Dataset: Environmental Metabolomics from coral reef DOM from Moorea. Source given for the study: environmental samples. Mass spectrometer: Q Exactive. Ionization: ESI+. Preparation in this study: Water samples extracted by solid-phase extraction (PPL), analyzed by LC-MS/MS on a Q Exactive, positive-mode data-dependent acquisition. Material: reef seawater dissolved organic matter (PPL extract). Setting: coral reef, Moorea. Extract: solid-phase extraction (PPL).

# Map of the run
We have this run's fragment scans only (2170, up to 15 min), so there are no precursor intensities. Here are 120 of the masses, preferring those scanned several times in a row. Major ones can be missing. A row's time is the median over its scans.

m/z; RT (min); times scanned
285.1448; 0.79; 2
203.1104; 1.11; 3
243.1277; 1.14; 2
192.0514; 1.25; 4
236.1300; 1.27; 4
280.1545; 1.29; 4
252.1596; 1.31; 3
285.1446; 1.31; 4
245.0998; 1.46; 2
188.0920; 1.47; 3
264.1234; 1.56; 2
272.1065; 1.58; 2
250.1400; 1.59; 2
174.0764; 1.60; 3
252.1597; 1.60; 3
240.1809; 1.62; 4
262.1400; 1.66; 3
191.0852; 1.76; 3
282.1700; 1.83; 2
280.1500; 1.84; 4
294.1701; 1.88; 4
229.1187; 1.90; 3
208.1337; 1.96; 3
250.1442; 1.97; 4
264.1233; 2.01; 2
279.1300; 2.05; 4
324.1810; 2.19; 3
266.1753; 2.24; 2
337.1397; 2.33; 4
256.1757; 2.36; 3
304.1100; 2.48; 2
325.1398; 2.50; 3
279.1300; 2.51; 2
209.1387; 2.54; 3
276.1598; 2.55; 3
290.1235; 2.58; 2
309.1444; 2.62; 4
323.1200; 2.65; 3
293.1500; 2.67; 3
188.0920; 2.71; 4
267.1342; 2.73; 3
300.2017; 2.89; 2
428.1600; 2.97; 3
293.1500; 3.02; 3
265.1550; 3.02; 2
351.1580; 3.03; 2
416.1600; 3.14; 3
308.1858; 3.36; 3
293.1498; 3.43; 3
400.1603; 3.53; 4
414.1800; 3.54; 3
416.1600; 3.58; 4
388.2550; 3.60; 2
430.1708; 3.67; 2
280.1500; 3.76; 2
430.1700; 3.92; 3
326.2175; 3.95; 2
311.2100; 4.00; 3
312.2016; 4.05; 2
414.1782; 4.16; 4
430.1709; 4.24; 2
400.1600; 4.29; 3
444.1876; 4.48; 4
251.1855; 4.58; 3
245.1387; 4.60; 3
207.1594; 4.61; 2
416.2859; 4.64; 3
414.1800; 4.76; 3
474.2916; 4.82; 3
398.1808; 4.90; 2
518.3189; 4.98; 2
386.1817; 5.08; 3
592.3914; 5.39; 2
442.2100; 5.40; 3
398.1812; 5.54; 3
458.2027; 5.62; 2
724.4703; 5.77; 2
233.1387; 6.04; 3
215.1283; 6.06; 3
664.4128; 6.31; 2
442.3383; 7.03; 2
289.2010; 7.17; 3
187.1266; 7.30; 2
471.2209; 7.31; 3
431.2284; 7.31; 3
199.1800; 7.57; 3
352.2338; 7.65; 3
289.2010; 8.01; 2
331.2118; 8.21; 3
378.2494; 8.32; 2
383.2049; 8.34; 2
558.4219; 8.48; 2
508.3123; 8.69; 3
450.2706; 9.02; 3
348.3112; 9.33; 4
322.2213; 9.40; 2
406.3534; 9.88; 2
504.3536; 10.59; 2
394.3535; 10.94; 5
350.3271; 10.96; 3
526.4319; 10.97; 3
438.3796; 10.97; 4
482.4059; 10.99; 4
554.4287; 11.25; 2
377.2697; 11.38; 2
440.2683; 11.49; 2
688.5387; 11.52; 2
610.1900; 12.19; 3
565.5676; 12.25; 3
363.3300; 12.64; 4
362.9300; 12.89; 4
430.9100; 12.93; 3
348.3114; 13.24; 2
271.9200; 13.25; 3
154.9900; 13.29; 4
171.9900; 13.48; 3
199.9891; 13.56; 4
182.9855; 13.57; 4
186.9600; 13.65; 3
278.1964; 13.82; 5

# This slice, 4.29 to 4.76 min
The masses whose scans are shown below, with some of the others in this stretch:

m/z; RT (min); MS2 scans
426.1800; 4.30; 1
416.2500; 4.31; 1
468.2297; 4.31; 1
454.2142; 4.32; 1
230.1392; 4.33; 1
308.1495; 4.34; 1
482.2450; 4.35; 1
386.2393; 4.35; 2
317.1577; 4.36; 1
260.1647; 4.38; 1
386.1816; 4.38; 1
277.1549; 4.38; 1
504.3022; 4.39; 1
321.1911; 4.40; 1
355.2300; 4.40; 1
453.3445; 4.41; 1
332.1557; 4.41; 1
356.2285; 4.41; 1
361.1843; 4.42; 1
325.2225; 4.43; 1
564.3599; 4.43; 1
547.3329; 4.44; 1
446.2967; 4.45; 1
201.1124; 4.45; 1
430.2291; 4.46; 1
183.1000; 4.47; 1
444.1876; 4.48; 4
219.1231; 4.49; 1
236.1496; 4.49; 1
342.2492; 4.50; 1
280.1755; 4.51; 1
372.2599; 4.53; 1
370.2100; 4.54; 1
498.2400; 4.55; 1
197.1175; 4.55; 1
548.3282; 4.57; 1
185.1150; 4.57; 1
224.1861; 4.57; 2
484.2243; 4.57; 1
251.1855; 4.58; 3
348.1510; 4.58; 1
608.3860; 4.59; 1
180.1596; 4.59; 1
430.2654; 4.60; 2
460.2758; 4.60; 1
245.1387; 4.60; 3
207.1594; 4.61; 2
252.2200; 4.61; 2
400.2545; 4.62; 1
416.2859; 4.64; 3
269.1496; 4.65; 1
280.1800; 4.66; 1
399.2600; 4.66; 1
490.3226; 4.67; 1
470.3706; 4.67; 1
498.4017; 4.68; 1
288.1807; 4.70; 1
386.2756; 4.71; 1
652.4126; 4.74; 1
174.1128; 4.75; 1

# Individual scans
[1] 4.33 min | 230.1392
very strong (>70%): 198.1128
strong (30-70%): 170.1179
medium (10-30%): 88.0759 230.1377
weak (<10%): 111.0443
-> Composition C11H20NO4+; not identified further. (p = 1.00).
Peak assignments:
230.1377 = C11H20NO4+ (precursor)
198.1128 = C10H16NO3+ (loss of CH4O)
170.1179 = C9H16NO2+ (loss of C2H4O2)
111.0443 = C6H7O2+
88.0759 = C4H10NO+

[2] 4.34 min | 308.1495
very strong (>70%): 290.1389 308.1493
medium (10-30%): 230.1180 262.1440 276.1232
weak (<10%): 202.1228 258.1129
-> C16H22NO5+; most likely C16H21NO5 as [M+H]+. No structure assigned. (p = 0.98).
Peak assignments:
308.1493 = C16H22NO5+ (precursor)
290.1389 = C16H20NO4+ (loss of H2O)
276.1232 = C15H18NO4+ (loss of CH4O)
262.1440 = C15H20NO3+ (loss of CH2O2)
258.1129 = C15H16NO3+
230.1180 = C14H16NO2+ (loss of C2H6O3)
202.1228 = C13H16NO+

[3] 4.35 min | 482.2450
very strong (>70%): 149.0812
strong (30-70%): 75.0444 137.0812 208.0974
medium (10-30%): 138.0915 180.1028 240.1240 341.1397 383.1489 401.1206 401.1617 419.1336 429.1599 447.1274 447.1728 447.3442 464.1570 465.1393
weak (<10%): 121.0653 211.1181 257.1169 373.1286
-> Fragments with one fitting formula: 149.0812 C6H13O4+, 138.0915 C8H12NO+, 137.0812 C5H13O4+, 121.0653 C8H9O+, 75.0444 C3H7O2+.

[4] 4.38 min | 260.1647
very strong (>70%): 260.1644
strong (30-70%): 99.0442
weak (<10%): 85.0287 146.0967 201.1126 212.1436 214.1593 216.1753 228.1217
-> Composition C16H22NO2+; not identified further. (p = 0.99).
Peak assignments:
260.1644 = C16H22NO2+ (precursor)
216.1753 = C15H22N+ (loss of CO2)
214.1593 = C15H20N+ (loss of CH2O2)
212.1436 = C15H18N+ (loss of CH4O2)
146.0967 = C10H12N+
99.0442 = C5H7O2+
85.0287 = C4H5O2+

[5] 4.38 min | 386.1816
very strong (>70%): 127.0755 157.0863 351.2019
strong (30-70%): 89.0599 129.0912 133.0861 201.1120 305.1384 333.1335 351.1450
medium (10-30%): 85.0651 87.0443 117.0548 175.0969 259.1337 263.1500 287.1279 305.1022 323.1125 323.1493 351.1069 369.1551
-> C18H28NO8+; most likely C18H24O8 as [M+NH4]+. No structure assigned. (p = 0.96).
Peak assignments:
369.1551 = C18H25O8+ (loss of NH3)
351.1450 = C18H23O7+ (loss of H2O + NH3)
333.1335 = C18H21O6+ (loss of 2 H2O + NH3)
323.1493 = C17H23O6+ (loss of CH5NO2)
323.1125 = C16H19O7+
305.1384 = C17H21O5+
305.1022 = C16H17O6+
287.1279 = C17H19O4+
263.1500 = C12H23O6+
259.1337 = C16H19O3+
201.1120 = C10H17O4+
175.0969 = C8H15O4+
157.0863 = C8H13O3+
133.0861 = C6H13O3+
129.0912 = C7H13O2+
127.0755 = C7H11O2+
117.0548 = C5H9O3+
89.0599 = C4H9O2+
87.0443 = C4H7O2+
85.0651 = C5H9O+

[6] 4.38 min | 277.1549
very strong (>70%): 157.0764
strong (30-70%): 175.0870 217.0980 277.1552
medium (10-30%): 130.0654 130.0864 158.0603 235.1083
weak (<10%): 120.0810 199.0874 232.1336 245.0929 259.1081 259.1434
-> Ion formula probably C15H21N2O3+. (p = 0.85).
Peak assignments:
277.1552 = C15H21N2O3+ (precursor)
235.1083 = C12H15N2O3+ (loss of C3H6)
232.1336 = C14H18NO2+ (loss of CH3NO)
217.0980 = C12H13N2O2+ (loss of C3H8O)
199.0874 = C12H11N2O+
175.0870 = C10H11N2O+
158.0603 = C10H8NO+
157.0764 = C10H9N2+
130.0864 = C6H12NO2+
130.0654 = C9H8N+
120.0810 = C8H10N+

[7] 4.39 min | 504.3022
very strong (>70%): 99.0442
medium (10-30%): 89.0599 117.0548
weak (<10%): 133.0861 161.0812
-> C21H46NO12+; most likely C21H42O12 as [M+NH4]+. No structure assigned. (p = 0.94). Likely class: Carboxylic acids and derivatives.
Ranked candidates for C21H42O12 [M+NH4]+:
O=C(O)CCOCCOCCOCCOCCOCCOCCOCCOCCOCCO, p=0.26
O=C(CCOCCOCCOCCOCCOCCOCCOCCOCCO)OCCO (in silico), p=0.07
not listed, p=0.67
Peak assignments:
161.0812 = C7H13O4+
133.0861 = C6H13O3+
117.0548 = C5H9O3+
99.0442 = C5H7O2+
89.0599 = C4H9O2+

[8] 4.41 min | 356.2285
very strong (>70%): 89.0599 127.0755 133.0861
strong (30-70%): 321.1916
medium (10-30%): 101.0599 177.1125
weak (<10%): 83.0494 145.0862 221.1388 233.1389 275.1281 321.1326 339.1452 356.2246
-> C15H34NO8+; most likely C15H30O8 as [M+NH4]+. No structure assigned. (p = 0.99).
Peak assignments:
356.2246 = C15H34NO8+ (precursor)
321.1916 = C15H29O7+ (loss of H2O + NH3)
221.1388 = C10H21O5+
177.1125 = C8H17O4+
145.0862 = C7H13O3+
133.0861 = C6H13O3+
127.0755 = C7H11O2+
101.0599 = C5H9O2+
89.0599 = C4H9O2+
83.0494 = C5H7O+

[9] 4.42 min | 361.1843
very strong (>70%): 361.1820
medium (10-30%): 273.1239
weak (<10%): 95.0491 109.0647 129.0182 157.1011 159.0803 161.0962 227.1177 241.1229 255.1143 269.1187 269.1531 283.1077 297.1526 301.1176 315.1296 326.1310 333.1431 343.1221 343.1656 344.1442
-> Elutes with scan 8, and together they fit one molecule, C15H30O8, as [M+NH4]+ there and [M+Na]+ here. That would make the ion C15H30NaO8+.

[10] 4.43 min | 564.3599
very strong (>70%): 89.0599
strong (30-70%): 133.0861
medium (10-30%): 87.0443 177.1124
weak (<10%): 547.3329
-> Putatively dodecaethylene glycol (C24H50O13, [M+NH4]+): OCCOCCOCCOCCOCCOCCOCCOCCOCCOCCOCCOCCO.
Peak assignments:
547.3329 = C24H51O13+ (loss of NH3)
177.1124 = C8H17O4+ (*CCOCCOCCOCCO)
133.0861 = C6H13O3+ (*CCOCCOCCO)
89.0599 = C4H9O2+ (*CCOCCO)
87.0443 = C4H7O2+

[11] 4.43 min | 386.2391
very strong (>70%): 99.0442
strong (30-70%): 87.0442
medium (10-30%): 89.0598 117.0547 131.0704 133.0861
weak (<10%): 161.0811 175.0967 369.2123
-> C16H36NO9+; most likely C16H32O9 as [M+NH4]+. No structure assigned. (p = 1.00).
Ranked candidates for C16H32O9 [M+NH4]+:
COC(=O)CCOCCOCCOCCOCCOCCOCCO, p=0.27
not listed, p=0.73
Peak assignments:
369.2123 = C16H33O9+ (loss of NH3)
175.0967 = C8H15O4+
161.0811 = C7H13O4+
133.0861 = C6H13O3+
131.0704 = C6H11O3+
117.0547 = C5H9O3+
99.0442 = C5H7O2+
89.0598 = C4H9O2+
87.0442 = C4H7O2+

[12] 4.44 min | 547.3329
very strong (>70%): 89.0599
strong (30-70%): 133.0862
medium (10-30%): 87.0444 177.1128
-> Comes out with scan 10, and together they fit one molecule, C24H50O13, as [M+NH4]+ there and [M+H]+ here. [M+H]+ of C24H50O13, probably dodecaethylene glycol, OCCOCCOCCOCCOCCOCCOCCOCCOCCOCCOCCOCCO. (p = 0.82).
Ranked candidates for C24H50O13 [M+H]+:
dodecaethylene glycol, OCCOCCOCCOCCOCCOCCOCCOCCOCCOCCOCCOCCO, p=0.82
not listed, p=0.18
Peak assignments:
177.1128 = C8H17O4+ (*CCOCCOCCOCCO)
133.0862 = C6H13O3+ (*CCOCCOCCO)
89.0599 = C4H9O2+ (*CCOCCO)
87.0444 = C4H7O2+

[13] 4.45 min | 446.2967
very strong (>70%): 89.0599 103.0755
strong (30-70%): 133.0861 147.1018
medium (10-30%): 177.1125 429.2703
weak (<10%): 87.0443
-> C19H44NO10+; most likely C19H40O10 as [M+NH4]+. No structure assigned. (p = 0.99).
Ranked candidates for C19H40O10 [M+NH4]+:
nonaethylene glycol monomethyl ether, COCCOCCOCCOCCOCCOCCOCCOCCOCCO, p=0.50
not listed, p=0.50
Peak assignments:
429.2703 = C19H41O10+ (loss of NH3)
177.1125 = C8H17O4+
147.1018 = C7H15O3+
133.0861 = C6H13O3+
103.0755 = C5H11O2+
89.0599 = C4H9O2+
87.0443 = C4H7O2+

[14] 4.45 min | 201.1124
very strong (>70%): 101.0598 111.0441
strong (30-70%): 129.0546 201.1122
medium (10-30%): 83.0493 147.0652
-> Composition C10H17O4+; not identified further. (p = 1.00).
Peak assignments:
201.1122 = C10H17O4+ (precursor)
147.0652 = C6H11O4+ (loss of C4H6)
129.0546 = C6H9O3+ (loss of C4H8O)
111.0441 = C6H7O2+ (loss of C4H10O2)
101.0598 = C5H9O2+
83.0493 = C5H7O+

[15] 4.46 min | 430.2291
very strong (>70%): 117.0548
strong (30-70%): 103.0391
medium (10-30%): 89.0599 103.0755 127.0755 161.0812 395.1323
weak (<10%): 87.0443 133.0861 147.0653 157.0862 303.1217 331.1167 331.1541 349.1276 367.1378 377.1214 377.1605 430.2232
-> C17H36NO11+; most likely C17H32O11 as [M+NH4]+. No structure assigned. (p = 0.99).
Ranked candidates for C17H32O11 [M+NH4]+:
COC(=O)COCCOCCOCCOCCOCCOCCOCC(=O)O, p=0.44
not listed, p=0.56
Peak assignments:
161.0812 = C7H13O4+
157.0862 = C8H13O3+
147.0653 = C6H11O4+
133.0861 = C6H13O3+
127.0755 = C7H11O2+
117.0548 = C5H9O3+
103.0755 = C5H11O2+
103.0391 = C4H7O3+
89.0599 = C4H9O2+
87.0443 = C4H7O2+

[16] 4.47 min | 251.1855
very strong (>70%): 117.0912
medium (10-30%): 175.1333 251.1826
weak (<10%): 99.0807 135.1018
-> C12H27O5+; most likely C12H26O5 as [M+H]+. No structure assigned. (p = 0.99).
Peak assignments:
175.1333 = C9H19O3+ (loss of C3H8O2)
135.1018 = C6H15O3+
117.0912 = C6H13O2+
99.0807 = C6H11O+

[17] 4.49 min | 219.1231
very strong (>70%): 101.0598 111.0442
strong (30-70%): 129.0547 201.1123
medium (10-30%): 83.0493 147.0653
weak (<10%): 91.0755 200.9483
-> C10H19O5+; most likely C10H18O5 as [M+H]+. No structure assigned. (p = 0.97).
Peak assignments:
201.1123 = C10H17O4+ (loss of H2O)
147.0653 = C6H11O4+ (loss of C4H8O)
129.0547 = C6H9O3+ (loss of C4H10O2)
111.0442 = C6H7O2+
101.0598 = C5H9O2+
91.0755 = C4H11O2+
83.0493 = C5H7O+

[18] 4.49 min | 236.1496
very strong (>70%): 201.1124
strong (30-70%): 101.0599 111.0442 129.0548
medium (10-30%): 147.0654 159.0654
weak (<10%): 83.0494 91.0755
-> Comes out with scan 17, and the two masses fit one molecule, C10H18O5, as [M+H]+ there and [M+NH4]+ here. So this ion is probably C10H22NO5+.
Ranked candidates for C10H18O5 [M+NH4]+:
6-(3-hydroxybutoxy)-6-oxohexanoic acid, CC(O)CCOC(=O)CCCCC(=O)O, p=0.10
6-(2-hydroxybutoxy)-6-oxohexanoic acid, CCC(O)COC(=O)CCCCC(=O)O, p=0.10
AA-BD linear, O=C(O)CCCCC(=O)OCCCCO, p=0.04
not listed, p=0.76
Peak assignments:
201.1124 = C10H17O4+ (loss of H2O + NH3)
159.0654 = C7H11O4+
147.0654 = C6H11O4+ (loss of C4H11NO)
129.0548 = C6H9O3+
111.0442 = C6H7O2+
101.0599 = C5H9O2+
91.0755 = C4H11O2+
83.0494 = C5H7O+

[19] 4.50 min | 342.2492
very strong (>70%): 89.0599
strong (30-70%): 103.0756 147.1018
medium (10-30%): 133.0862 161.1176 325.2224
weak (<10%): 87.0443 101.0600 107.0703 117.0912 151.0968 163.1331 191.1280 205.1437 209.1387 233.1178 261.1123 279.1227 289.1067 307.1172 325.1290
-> C15H36NO7+; most likely C15H32O7 as [M+NH4]+. No structure assigned. (p = 0.93).
Peak assignments:
325.2224 = C15H33O7+ (loss of NH3)
209.1387 = C9H21O5+
163.1331 = C8H19O3+
161.1176 = C8H17O3+
151.0968 = C6H15O4+
147.1018 = C7H15O3+
133.0862 = C6H13O3+
117.0912 = C6H13O2+
107.0703 = C4H11O3+
103.0756 = C5H11O2+
101.0600 = C5H9O2+
89.0599 = C4H9O2+
87.0443 = C4H7O2+

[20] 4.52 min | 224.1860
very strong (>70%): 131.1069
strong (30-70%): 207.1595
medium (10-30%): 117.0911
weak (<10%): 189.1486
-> C10H26NO4+; most likely C10H22O4 as [M+NH4]+. No structure assigned. (p = 0.99).
Ranked candidates for C10H22O4 [M+NH4]+:
COCC(C)OCC(C)OCC(C)O, p=0.08
3-[3-(3-methoxypropoxy)propoxy]propan-1-ol, COCCCOCCCOCCCO, p=0.07
1-[1-(2-methoxypropoxy)propan-2-yloxy]propan-2-ol, COC(C)COCC(C)OCC(C)O, p=0.07
1-[2-(2-methoxypropoxy)propoxy]propan-2-ol, COC(C)COC(C)COCC(C)O, p=0.03
not listed, p=0.75
Peak assignments:
207.1595 = C10H23O4+ (loss of NH3)
189.1486 = C10H21O3+ (loss of H2O + NH3)
131.1069 = C7H15O2+
117.0911 = C6H13O2+

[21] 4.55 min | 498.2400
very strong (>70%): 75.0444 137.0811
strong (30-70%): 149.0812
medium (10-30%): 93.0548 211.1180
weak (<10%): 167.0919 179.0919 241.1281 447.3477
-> Fragments with one fitting formula: 149.0812 C6H13O4+, 137.0811 C5H13O4+, 93.0548 C3H9O3+, 75.0444 C3H7O2+.

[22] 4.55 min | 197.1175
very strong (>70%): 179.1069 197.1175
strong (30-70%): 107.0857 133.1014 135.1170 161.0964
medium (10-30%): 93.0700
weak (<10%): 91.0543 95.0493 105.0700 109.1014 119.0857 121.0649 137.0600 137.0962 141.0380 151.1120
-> Level 2: Loliolide | C11H16O3 | [M+H]+ | CC1(C)CC(O)CC2(C)OC(=O)C=C12.
Peak assignments:
197.1175 = C11H17O3+ (precursor)
179.1069 = C11H15O2+ (loss of H2O)
161.0964 = C11H13O+ (loss of 2 H2O)
151.1120 = C10H15O+ (loss of CH2O2)
137.0962 = C9H13O+ (loss of C2H4O2)
137.0600 = C8H9O2+ (loss of C3H8O)
135.1170 = C10H15+ (loss of CH2O3)
133.1014 = C10H13+ (loss of CH2O2 + H2O)
121.0649 = C8H9O+ (loss of C3H8O2)
119.0857 = C9H11+ (loss of C2H6O3)
109.1014 = C8H13+ (loss of C3H4O3)
107.0857 = C8H11+ (loss of C3H6O3)
105.0700 = C8H9+ (loss of C3H8O3)
95.0493 = C6H7O+
93.0700 = C7H9+
91.0543 = C7H7+

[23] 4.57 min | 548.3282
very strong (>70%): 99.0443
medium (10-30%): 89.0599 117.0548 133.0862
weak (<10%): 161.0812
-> C23H50NO13+; most likely C23H46O13 as [M+NH4]+. No structure assigned. (p = 0.96).
Ranked candidates for C23H46O13 [M+NH4]+:
O=C(O)CCOCCOCCOCCOCCOCCOCCOCCOCCOCCOCCO, p=0.13
O=C(CCOCCOCCOCCOCCOCCOCCOCCOCCOCCO)OCCO (in silico), p=0.08
not listed, p=0.79
Peak assignments:
161.0812 = C7H13O4+
133.0862 = C6H13O3+
117.0548 = C5H9O3+
99.0443 = C5H7O2+
89.0599 = C4H9O2+

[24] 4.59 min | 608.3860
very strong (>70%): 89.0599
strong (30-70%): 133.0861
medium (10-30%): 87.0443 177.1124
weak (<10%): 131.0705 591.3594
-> C26H54O14, [M+NH4]+: HO-PEG13-OH or an isomer (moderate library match). O(CCOCCO)CCOCCOCCOCCOCCOCCOCCOCCOCCOCCOCCO.
Peak assignments:
177.1124 = C8H17O4+
133.0861 = C6H13O3+
89.0599 = C4H9O2+
87.0443 = C4H7O2+

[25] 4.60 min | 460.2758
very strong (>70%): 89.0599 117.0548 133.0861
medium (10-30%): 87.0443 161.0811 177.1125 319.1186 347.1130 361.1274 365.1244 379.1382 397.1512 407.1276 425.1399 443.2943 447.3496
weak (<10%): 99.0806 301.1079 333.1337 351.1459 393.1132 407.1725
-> C19H42NO11+; most likely C19H38O11 as [M+NH4]+. No structure assigned. (p = 0.97).
Ranked candidates for C19H38O11 [M+NH4]+:
COC(=O)COCCOCCOCCOCCOCCOCCOCCOCCO, p=0.23
O=C(O)CCOCCOCCOCCOCCOCCOCCOCCOCCO, p=0.07
not listed, p=0.70
Peak assignments:
177.1125 = C8H17O4+
161.0811 = C7H13O4+
133.0861 = C6H13O3+
117.0548 = C5H9O3+
99.0806 = C6H11O+
89.0599 = C4H9O2+
87.0443 = C4H7O2+

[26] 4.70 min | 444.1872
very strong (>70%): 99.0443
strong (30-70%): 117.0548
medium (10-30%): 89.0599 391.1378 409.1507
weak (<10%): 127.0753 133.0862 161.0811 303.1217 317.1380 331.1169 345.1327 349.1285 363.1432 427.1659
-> C20H30NO10+; most likely C20H26O10 as [M+NH4]+. No structure assigned. (p = 0.96).
Peak assignments:
409.1507 = C20H25O9+ (loss of H2O + NH3)
363.1432 = C19H23O7+
349.1285 = C18H21O7+
345.1327 = C19H21O6+
317.1380 = C18H21O5+
161.0811 = C7H13O4+
133.0862 = C6H13O3+
127.0753 = C7H11O2+
117.0548 = C5H9O3+
99.0443 = C5H7O2+
89.0599 = C4H9O2+

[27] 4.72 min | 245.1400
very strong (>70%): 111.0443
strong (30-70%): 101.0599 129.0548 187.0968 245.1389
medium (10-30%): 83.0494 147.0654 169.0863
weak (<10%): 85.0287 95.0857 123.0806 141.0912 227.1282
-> Composition C12H21O5+; not identified further. (p = 0.99).
Peak assignments:
245.1389 = C12H21O5+ (precursor)
227.1282 = C12H19O4+ (loss of H2O)
187.0968 = C9H15O4+ (loss of C3H6O)
169.0863 = C9H13O3+ (loss of C3H8O2)
147.0654 = C6H11O4+ (loss of C6H10O)
141.0912 = C8H13O2+
129.0548 = C6H9O3+
123.0806 = C8H11O+
111.0443 = C6H7O2+
101.0599 = C5H9O2+
95.0857 = C7H11+
85.0287 = C4H5O2+
83.0494 = C5H7O+

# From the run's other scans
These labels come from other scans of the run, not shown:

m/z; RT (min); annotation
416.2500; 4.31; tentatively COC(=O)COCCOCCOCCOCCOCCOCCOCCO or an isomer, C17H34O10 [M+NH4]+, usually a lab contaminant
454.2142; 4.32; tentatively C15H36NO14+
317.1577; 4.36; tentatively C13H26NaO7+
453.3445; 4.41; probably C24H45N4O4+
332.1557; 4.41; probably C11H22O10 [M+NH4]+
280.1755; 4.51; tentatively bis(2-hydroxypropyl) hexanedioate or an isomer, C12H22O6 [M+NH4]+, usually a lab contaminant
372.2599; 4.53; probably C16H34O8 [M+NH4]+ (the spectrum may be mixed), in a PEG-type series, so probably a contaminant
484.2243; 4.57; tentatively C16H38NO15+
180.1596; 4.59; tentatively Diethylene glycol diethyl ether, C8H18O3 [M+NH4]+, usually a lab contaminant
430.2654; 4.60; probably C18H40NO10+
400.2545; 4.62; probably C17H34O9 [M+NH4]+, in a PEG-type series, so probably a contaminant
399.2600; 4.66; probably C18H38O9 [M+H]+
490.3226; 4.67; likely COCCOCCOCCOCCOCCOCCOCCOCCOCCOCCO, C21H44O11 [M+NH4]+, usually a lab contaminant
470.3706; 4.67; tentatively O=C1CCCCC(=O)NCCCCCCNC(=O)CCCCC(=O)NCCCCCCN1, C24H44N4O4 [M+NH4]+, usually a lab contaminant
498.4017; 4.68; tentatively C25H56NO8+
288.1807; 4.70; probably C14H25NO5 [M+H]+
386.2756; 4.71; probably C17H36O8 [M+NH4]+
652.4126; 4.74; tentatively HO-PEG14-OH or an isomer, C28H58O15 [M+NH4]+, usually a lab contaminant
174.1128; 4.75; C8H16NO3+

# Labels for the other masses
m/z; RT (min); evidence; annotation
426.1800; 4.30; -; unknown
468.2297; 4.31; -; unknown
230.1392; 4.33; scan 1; C11H20NO4+
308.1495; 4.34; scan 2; probably C16H21NO5 [M+H]+
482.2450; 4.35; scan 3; unknown
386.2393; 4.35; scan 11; probably C16H32O9 [M+NH4]+
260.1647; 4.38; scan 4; C16H22NO2+
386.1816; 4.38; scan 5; probably C18H24O8 [M+NH4]+
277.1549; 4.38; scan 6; tentatively C15H21N2O3+
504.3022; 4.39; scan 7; probably C21H42O12 [M+NH4]+, in a PEG-type series, so probably a contaminant
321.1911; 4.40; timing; probably [M+H-H2O]+ of the molecule that gives 356.2285 (C15H30O8), in a PEG-type series, so probably a contaminant
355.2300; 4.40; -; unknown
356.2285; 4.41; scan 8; probably C15H30O8 [M+NH4]+, in a PEG-type series, so probably a contaminant
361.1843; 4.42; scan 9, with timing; probably [M+Na]+ of the molecule that gives 356.2285 (C15H30O8), in a PEG-type series, so probably a contaminant
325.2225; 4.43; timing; probably [M+H]+ of the molecule that gives 342.2492 (C15H32O7)
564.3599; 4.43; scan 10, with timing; probably [M+NH4]+ of the molecule that gives 547.3329 (likely dodecaethylene glycol), usually a lab contaminant
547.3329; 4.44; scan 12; likely dodecaethylene glycol, C24H50O13 [M+H]+, usually a lab contaminant
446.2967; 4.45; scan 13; probably C19H40O10 [M+NH4]+, in a PEG-type series, so probably a contaminant
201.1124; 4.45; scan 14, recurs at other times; C10H17O4+ (perhaps background, or a peak's tail)
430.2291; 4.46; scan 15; probably C17H32O11 [M+NH4]+
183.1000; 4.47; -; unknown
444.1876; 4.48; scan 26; probably C20H26O10 [M+NH4]+
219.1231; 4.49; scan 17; probably C10H18O5 [M+H]+
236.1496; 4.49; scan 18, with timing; probably [M+NH4]+ of the molecule that gives 219.1231 (C10H18O5)
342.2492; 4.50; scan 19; probably C15H32O7 [M+NH4]+
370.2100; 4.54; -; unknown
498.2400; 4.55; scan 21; unknown
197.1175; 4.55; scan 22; putatively Loliolide, C11H16O3 [M+H]+
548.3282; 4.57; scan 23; probably C23H46O13 [M+NH4]+, in a PEG-type series, so probably a contaminant
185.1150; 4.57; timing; probably [M+Na]+ of the molecule that gives 180.1596 (tentatively Diethylene glycol diethyl ether), usually a lab contaminant
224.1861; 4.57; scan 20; probably C10H22O4 [M+NH4]+
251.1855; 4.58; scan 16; probably C12H26O5 [M+H]+
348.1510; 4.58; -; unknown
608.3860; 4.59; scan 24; tentatively HO-PEG13-OH or an isomer, C26H54O14 [M+NH4]+, usually a lab contaminant
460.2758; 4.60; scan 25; probably C19H38O11 [M+NH4]+, in a PEG-type series, so probably a contaminant
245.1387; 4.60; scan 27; C12H21O5+
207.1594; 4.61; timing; probably [M+H]+ of the molecule that gives 224.1861 (C10H22O4)
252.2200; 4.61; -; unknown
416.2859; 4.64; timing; probably [M+NH4]+ of the molecule that gives 399.2600 (C18H38O9)
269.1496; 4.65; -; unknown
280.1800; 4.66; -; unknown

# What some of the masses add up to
- At 4.41 min, 3 masses probably come from one molecule, C15H30O8, in a PEG-type series, so probably a contaminant: 356.2285 [M+NH4]+, 361.1843 [M+Na]+ and 321.1911 [M+H-H2O]+.
- At 4.44 min, 2 masses probably come from one molecule, likely dodecaethylene glycol (C24H50O13), usually a lab contaminant: 547.3329 [M+H]+ and 564.3599 [M+NH4]+.
- At 4.49 min, 2 masses probably come from one molecule, C10H18O5: 219.1231 [M+H]+ and 236.1496 [M+NH4]+.
- At 4.50 min, 2 masses probably come from one molecule, C15H32O7: 342.2492 [M+NH4]+ and 325.2225 [M+H]+.
- At 4.57 min, 2 masses probably come from one molecule, C10H22O4: 224.1861 [M+NH4]+ and 207.1594 [M+H]+.
- At 4.59 min, 2 masses probably come from one molecule, tentatively Diethylene glycol diethyl ether (C8H18O3), usually a lab contaminant: 180.1596 [M+NH4]+ and 185.1150 [M+Na]+.
- At 4.66 min, 2 masses probably come from one molecule, C18H38O9: 399.2600 [M+H]+ and 416.2859 [M+NH4]+.